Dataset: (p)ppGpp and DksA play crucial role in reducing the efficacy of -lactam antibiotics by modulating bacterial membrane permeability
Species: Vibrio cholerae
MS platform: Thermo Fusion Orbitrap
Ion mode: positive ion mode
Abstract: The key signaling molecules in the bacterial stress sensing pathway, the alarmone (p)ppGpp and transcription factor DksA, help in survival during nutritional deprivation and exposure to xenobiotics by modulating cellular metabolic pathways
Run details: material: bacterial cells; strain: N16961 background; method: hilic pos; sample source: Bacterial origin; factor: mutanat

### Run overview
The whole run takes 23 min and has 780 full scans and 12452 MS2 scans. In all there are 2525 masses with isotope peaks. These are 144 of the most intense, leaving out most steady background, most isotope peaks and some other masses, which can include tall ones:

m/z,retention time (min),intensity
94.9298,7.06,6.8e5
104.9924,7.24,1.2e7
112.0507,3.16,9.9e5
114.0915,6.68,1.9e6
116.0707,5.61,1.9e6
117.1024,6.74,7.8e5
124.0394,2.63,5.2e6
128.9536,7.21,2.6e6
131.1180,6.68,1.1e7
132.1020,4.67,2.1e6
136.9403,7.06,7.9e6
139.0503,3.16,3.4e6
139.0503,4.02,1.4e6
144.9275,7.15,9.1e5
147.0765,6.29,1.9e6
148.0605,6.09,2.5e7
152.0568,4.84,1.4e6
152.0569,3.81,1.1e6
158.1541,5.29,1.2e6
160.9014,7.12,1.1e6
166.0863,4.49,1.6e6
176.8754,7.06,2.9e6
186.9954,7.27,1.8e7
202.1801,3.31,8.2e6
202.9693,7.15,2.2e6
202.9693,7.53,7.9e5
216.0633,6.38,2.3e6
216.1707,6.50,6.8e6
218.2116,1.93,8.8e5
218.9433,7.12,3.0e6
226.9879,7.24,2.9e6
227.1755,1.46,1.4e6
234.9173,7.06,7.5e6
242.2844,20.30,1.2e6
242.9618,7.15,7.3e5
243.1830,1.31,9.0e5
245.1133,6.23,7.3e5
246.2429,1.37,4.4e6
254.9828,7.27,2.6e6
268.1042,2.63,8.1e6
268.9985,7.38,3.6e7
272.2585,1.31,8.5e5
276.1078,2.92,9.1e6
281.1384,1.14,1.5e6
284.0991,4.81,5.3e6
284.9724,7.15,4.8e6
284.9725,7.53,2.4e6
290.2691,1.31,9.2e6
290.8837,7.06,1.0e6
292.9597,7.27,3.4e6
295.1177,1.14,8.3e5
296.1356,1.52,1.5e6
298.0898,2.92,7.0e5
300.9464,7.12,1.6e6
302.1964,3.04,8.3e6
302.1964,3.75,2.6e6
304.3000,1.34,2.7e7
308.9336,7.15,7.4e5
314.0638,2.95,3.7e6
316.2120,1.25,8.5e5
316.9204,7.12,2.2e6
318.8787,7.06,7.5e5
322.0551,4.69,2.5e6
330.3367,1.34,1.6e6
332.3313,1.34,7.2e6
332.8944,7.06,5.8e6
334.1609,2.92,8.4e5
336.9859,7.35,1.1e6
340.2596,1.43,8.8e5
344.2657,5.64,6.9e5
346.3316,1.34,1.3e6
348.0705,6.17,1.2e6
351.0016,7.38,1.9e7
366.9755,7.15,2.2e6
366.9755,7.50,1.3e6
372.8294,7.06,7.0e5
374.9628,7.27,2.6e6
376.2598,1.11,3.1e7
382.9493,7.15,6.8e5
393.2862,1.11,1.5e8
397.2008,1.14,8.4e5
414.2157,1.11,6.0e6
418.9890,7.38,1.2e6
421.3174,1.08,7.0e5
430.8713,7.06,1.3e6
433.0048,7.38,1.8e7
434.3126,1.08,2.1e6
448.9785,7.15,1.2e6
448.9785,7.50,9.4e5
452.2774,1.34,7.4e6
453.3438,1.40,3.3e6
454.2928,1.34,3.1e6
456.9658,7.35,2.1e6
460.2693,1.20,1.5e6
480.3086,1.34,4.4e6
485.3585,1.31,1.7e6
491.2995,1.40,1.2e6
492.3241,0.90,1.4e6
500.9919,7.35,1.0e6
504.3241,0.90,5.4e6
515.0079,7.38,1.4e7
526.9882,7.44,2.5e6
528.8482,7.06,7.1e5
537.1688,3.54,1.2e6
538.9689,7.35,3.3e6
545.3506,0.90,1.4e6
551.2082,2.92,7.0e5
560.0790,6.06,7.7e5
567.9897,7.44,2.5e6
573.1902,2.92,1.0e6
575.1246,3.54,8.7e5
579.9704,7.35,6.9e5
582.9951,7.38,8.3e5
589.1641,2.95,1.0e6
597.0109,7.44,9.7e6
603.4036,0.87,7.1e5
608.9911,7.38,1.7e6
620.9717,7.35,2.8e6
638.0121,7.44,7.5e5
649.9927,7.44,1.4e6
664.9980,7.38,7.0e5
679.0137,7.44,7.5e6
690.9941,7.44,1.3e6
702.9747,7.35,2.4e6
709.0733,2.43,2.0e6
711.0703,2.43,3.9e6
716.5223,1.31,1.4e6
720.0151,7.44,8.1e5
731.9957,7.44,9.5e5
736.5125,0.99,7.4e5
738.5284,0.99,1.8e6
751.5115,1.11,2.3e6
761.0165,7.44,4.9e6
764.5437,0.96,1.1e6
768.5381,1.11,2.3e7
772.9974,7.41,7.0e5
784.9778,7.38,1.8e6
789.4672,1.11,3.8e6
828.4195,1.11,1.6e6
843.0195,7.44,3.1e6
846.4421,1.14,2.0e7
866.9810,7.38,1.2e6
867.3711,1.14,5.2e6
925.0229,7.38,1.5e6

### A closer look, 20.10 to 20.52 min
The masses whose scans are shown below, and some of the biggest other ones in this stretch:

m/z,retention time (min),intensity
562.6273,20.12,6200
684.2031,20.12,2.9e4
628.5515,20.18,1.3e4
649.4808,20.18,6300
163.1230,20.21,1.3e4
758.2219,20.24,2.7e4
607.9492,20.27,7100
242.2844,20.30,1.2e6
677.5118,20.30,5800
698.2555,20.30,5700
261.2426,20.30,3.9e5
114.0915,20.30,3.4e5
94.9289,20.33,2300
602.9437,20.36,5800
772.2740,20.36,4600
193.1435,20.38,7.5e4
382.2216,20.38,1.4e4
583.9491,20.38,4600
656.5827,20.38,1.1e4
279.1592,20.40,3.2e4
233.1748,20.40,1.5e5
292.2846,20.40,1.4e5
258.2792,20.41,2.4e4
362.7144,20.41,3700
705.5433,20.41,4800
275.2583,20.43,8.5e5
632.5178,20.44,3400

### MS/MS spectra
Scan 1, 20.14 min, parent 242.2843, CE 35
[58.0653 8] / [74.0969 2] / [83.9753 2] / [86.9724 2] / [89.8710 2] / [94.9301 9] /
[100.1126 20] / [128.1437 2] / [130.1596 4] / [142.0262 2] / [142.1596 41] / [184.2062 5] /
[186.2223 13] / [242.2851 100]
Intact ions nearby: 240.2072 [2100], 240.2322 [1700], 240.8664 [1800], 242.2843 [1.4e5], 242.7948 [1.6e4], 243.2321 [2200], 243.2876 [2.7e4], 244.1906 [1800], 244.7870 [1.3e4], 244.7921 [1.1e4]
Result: Best structure, with high confidence: Tetrabutylammonium, CCCC[N+](CCCC)(CCCC)CCCC (C16H36N, [M]+). Confidence 0.93. Class: Organonitrogen compounds.
Annotated peaks: 242.2851 precursor; 186.2223 C12H28N+; 184.2062 C12H26N+; 142.1596 C9H20N+; 130.1596 C8H20N+; 128.1437 C8H18N+; 100.1126 C6H14N+; 74.0969 C4H12N+; 58.0653 C3H8N+
Possible structures for C16H36N [M]+ (probability): Tetrabutylammonium, CCCC[N+](CCCC)(CCCC)CCCC 0.93; not listed 0.07

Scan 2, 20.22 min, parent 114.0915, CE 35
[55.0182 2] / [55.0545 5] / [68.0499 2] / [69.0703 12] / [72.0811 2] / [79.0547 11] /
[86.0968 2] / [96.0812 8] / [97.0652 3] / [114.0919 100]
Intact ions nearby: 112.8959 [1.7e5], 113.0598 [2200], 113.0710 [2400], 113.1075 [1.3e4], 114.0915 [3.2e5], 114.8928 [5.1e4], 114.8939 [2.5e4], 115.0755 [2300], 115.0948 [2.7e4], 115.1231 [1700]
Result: Composition C6H12NO+; not identified further. Confidence 1.00.
Annotated peaks: 114.0919 precursor; 97.0652 C6H9O+; 96.0812 C6H10N+; 86.0968 C5H12N+; 79.0547 C6H7+; 72.0811 C4H10N+; 69.0703 C5H9+; 68.0499 C4H6N+; 55.0545 C4H7+; 55.0182 C3H3O+

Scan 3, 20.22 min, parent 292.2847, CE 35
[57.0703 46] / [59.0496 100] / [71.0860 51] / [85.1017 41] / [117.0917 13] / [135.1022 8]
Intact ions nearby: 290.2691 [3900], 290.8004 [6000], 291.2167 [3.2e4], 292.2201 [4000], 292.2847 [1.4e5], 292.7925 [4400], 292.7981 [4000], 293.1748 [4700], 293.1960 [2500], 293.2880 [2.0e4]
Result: Likely formula C16H34O3 ([M+NH4]+, ion C16H38NO3+). Confidence 0.95.
Annotated peaks: 135.1022 C6H15O3+; 117.0917 C6H13O2+; 85.1017 C6H13+; 71.0860 C5H11+; 59.0496 C3H7O+; 57.0703 C4H9+

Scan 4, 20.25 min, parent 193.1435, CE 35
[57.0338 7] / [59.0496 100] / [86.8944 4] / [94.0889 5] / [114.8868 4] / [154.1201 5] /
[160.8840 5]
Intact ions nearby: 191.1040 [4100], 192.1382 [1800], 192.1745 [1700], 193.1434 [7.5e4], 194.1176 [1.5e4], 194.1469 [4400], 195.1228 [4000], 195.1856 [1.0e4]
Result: Composition C9H21O4+; not identified further. Confidence 0.93.
Annotated peaks: 59.0496 C3H7O+; 57.0338 C3H5O+
Possible structures for C9H20O4 [M+H]+ (probability): 2-[2-(2-hydroxypropoxy)propoxy]propan-1-ol, CC(O)COC(C)COC(C)CO 0.20; CC(CO)OCCCOCCCO (in silico) 0.04; CCOCCC(OCC)OCCO (in silico) 0.03; not listed 0.73

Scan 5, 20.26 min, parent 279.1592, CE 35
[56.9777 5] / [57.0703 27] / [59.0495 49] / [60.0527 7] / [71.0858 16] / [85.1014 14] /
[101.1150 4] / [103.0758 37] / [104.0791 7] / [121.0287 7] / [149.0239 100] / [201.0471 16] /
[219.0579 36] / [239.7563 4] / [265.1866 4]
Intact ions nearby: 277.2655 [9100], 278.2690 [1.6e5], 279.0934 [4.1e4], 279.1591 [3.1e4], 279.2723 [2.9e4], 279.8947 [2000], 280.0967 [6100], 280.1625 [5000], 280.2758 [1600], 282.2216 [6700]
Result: Composition C16H23O4+; not identified further. Confidence 1.00. Class: Benzene and substituted derivatives.
Annotated peaks: 149.0239 C8H5O3+; 121.0287 C7H5O2+; 103.0758 C5H11O2+; 85.1014 C6H13+; 71.0858 C5H11+; 59.0495 C3H7O+; 57.0703 C4H9+

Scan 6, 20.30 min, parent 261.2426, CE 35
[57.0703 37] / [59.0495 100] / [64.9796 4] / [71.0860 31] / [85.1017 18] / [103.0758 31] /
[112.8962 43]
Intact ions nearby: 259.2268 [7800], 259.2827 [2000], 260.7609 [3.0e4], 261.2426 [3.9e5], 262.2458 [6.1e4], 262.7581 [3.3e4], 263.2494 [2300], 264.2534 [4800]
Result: Likely formula C15H32O3 ([M+H]+, ion C15H33O3+). Confidence 0.97. Class: Organooxygen compounds.
Annotated peaks: 103.0758 C5H11O2+; 85.1017 C6H13+; 71.0860 C5H11+; 59.0495 C3H7O+; 57.0703 C4H9+
Possible structures for C15H32O3 [M+H]+ (probability): 1-[2-(2-methoxyethoxy)ethoxy]decane, CCCCCCCCCCOCCOCCOC 0.45; not listed 0.55

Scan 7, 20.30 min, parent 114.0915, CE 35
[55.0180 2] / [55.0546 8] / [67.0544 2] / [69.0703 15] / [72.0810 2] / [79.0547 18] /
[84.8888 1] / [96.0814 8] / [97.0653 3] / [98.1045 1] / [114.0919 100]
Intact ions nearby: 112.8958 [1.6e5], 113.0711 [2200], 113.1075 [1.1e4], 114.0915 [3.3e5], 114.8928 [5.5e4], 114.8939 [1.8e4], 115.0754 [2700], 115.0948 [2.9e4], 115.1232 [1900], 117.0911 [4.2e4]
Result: Composition C6H12NO+; not identified further. Confidence 1.00.
Annotated peaks: 114.0919 precursor; 97.0653 C6H9O+; 96.0814 C6H10N+; 79.0547 C6H7+; 72.0810 C4H10N+; 69.0703 C5H9+; 67.0544 C5H7+; 55.0546 C4H7+; 55.0180 C3H3O+

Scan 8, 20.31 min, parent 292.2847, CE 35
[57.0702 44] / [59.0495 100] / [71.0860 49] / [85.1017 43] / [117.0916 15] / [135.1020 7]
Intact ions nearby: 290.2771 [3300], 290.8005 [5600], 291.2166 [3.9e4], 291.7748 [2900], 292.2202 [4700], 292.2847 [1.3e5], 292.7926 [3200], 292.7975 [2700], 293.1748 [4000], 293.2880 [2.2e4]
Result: Likely formula C16H34O3 ([M+NH4]+, ion C16H38NO3+). Confidence 0.95.
Annotated peaks: 135.1020 C6H15O3+; 117.0916 C6H13O2+; 85.1017 C6H13+; 71.0860 C5H11+; 59.0495 C3H7O+; 57.0702 C4H9+

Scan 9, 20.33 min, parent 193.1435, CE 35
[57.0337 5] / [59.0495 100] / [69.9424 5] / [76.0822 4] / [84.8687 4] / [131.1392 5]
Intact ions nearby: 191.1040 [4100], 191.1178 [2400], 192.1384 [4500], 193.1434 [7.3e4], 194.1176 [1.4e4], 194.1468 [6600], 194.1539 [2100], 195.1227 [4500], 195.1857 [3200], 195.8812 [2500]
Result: Composition C9H21O4+; not identified further. Confidence 0.93.
Annotated peaks: 59.0495 C3H7O+; 57.0337 C3H5O+
Possible structures for C9H20O4 [M+H]+ (probability): 2-[2-(2-hydroxypropoxy)propoxy]propan-1-ol, CC(O)COC(C)COC(C)CO 0.26; 3-[3-(3-hydroxypropoxy)propoxy]propan-1-ol, OCCCOCCCOCCCO 0.11; CC(CO)OCCCOCCCO (in silico) 0.04; not listed 0.59

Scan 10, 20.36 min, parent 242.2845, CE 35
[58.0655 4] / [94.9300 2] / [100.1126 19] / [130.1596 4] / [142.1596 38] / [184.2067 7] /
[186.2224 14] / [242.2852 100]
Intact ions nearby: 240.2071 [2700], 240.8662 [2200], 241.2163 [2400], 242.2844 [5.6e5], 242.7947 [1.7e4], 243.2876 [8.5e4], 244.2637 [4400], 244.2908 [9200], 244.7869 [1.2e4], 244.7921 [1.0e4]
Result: Putatively Tetrabutylammonium (C16H36N, [M]+): CCCC[N+](CCCC)(CCCC)CCCC. Compound class: Organonitrogen compounds.
Annotated peaks: 242.2852 precursor; 186.2224 C12H28N+; 184.2067 C12H26N+; 142.1596 C9H20N+; 130.1596 C8H20N+; 100.1126 C6H14N+

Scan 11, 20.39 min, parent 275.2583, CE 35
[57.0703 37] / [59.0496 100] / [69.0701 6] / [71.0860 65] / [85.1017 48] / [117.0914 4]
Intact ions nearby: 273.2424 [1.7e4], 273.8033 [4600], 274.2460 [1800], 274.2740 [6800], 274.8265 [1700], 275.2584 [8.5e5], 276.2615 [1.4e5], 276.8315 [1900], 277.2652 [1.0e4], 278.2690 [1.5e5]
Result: Likely formula C16H34O3 ([M+H]+, ion C16H35O3+). Confidence 0.99.
Annotated peaks: 117.0914 C6H13O2+; 85.1017 C6H13+; 71.0860 C5H11+; 69.0701 C5H9+; 59.0496 C3H7O+; 57.0703 C4H9+
Possible structures for C16H34O3 [M+H]+ (probability): 1-(1-decoxypropan-2-yloxy)propan-2-ol, CCCCCCCCCCOCC(C)OCC(C)O 0.11; CC(C)CCCC(C)CCOCC(C)OCC(C)O (in silico) 0.08; not listed 0.81

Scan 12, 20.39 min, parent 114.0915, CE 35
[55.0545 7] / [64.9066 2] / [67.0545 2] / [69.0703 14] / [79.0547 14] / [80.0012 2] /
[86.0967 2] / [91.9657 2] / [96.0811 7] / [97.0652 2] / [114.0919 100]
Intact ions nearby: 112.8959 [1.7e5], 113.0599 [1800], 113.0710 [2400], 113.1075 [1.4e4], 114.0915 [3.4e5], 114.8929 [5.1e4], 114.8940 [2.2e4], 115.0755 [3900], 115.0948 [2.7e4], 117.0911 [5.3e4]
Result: Composition C6H12NO+; not identified further. Confidence 1.00.
Annotated peaks: 114.0919 precursor; 97.0652 C6H9O+; 96.0811 C6H10N+; 86.0967 C5H12N+; 79.0547 C6H7+; 69.0703 C5H9+; 67.0545 C5H7+; 55.0545 C4H7+

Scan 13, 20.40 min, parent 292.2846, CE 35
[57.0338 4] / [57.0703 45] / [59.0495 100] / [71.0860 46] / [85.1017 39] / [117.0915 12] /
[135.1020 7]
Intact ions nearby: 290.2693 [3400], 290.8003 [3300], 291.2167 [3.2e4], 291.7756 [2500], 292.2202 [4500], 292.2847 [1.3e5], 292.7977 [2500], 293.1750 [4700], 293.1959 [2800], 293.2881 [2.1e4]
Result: Likely formula C16H34O3 ([M+NH4]+, ion C16H38NO3+). Confidence 0.95.
Annotated peaks: 135.1020 C6H15O3+; 117.0915 C6H13O2+; 85.1017 C6H13+; 71.0860 C5H11+; 59.0495 C3H7O+; 57.0703 C4H9+; 57.0338 C3H5O+

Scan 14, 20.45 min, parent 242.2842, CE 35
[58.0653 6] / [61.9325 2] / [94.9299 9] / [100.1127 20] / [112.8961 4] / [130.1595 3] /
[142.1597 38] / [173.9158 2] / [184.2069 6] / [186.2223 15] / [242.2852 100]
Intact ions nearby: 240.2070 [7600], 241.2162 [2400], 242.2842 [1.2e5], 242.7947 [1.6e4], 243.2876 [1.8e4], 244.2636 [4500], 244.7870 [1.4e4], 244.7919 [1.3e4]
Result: Best structure, with high confidence: Tetrabutylammonium, CCCC[N+](CCCC)(CCCC)CCCC (C16H36N, [M]+). Confidence 0.93. Class: Organonitrogen compounds.
Annotated peaks: 242.2852 precursor; 186.2223 C12H28N+; 184.2069 C12H26N+; 142.1597 C9H20N+; 130.1595 C8H20N+; 100.1127 C6H14N+; 58.0653 C3H8N+
Possible structures for C16H36N [M]+ (probability): Tetrabutylammonium, CCCC[N+](CCCC)(CCCC)CCCC 0.93; not listed 0.07

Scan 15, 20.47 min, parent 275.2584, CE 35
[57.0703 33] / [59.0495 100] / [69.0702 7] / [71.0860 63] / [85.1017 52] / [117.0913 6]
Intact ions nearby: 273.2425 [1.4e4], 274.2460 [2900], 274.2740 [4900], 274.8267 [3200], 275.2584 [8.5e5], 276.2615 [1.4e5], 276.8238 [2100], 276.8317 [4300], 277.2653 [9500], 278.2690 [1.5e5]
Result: Likely formula C16H34O3 ([M+H]+, ion C16H35O3+). Confidence 0.99.
Annotated peaks: 117.0913 C6H13O2+; 85.1017 C6H13+; 71.0860 C5H11+; 69.0702 C5H9+; 59.0495 C3H7O+; 57.0703 C4H9+
Possible structures for C16H34O3 [M+H]+ (probability): 1-(1-decoxypropan-2-yloxy)propan-2-ol, CCCCCCCCCCOCC(C)OCC(C)O 0.11; CC(C)CCCC(C)CCOCC(C)OCC(C)O (in silico) 0.08; not listed 0.81

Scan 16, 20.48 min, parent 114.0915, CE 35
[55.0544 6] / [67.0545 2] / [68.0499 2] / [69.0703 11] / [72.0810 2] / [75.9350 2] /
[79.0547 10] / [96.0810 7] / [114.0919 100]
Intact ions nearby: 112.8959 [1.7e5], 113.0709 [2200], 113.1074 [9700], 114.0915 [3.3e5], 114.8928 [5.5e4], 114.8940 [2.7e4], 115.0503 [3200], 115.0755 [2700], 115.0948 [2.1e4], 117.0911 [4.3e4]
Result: Composition C6H12NO+; not identified further. Confidence 1.00.
Annotated peaks: 114.0919 precursor; 96.0810 C6H10N+; 79.0547 C6H7+; 72.0810 C4H10N+; 69.0703 C5H9+; 68.0499 C4H6N+; 67.0545 C5H7+; 55.0544 C4H7+

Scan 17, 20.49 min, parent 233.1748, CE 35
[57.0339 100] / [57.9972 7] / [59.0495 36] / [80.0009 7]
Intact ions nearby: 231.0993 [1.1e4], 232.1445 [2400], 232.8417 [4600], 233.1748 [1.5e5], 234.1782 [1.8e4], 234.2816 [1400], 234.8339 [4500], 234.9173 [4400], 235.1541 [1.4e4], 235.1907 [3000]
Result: Composition C12H25O4+; not identified further. Confidence 0.96.
Annotated peaks: 59.0495 C3H7O+; 57.0339 C3H5O+
Possible structures (probability): Tetrapropylene glycol, CC(O)COC(C)COC(C)COC(C)CO as [M+H-H2O]+ 0.05; 3-[3-(3-prop-2-enoxypropoxy)propoxy]propan-1-ol, C=CCOCCCOCCCOCCCO as [M+H]+ 0.05; CC=COC(C)COCC(C)OCC(C)O as [M+H]+ (in silico) 0.04; not listed 0.86

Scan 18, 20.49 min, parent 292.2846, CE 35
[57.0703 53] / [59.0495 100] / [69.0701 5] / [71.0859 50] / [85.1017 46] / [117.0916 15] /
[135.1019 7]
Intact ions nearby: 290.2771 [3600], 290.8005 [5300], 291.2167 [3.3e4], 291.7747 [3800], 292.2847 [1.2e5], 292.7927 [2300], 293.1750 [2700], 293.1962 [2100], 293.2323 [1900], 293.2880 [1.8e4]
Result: Likely formula C16H34O3 ([M+NH4]+, ion C16H38NO3+). Confidence 0.95.
Annotated peaks: 135.1019 C6H15O3+; 117.0916 C6H13O2+; 85.1017 C6H13+; 71.0859 C5H11+; 69.0701 C5H9+; 59.0495 C3H7O+; 57.0703 C4H9+

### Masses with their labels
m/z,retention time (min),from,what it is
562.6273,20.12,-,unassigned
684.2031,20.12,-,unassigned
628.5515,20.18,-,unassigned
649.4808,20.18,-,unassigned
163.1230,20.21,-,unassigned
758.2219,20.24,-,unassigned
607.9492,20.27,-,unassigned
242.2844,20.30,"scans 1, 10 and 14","Tetrabutylammonium, C16H36N [M]+, usually a lab contaminant"
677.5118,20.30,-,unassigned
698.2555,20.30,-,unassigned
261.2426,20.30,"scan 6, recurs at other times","probably C15H32O3 [M+H]+ (perhaps background, or a peak's tail)"
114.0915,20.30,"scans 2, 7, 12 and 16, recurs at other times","C6H12NO+ (perhaps background, or a peak's tail)"
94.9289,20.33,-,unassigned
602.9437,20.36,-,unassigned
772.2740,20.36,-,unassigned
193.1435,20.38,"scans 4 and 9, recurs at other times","C9H21O4+ (perhaps background, or a peak's tail)"
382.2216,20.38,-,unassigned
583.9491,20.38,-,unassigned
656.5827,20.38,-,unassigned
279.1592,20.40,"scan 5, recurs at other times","C16H23O4+ (perhaps background, or a peak's tail)"
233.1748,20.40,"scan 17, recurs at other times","C12H25O4+ (perhaps background, or a peak's tail)"
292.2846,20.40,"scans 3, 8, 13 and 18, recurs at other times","probably C16H34O3 [M+NH4]+ (perhaps background, or a peak's tail)"
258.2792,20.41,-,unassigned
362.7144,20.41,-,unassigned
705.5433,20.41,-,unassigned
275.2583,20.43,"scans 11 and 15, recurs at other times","probably C16H34O3 [M+H]+ (perhaps background, or a peak's tail)"
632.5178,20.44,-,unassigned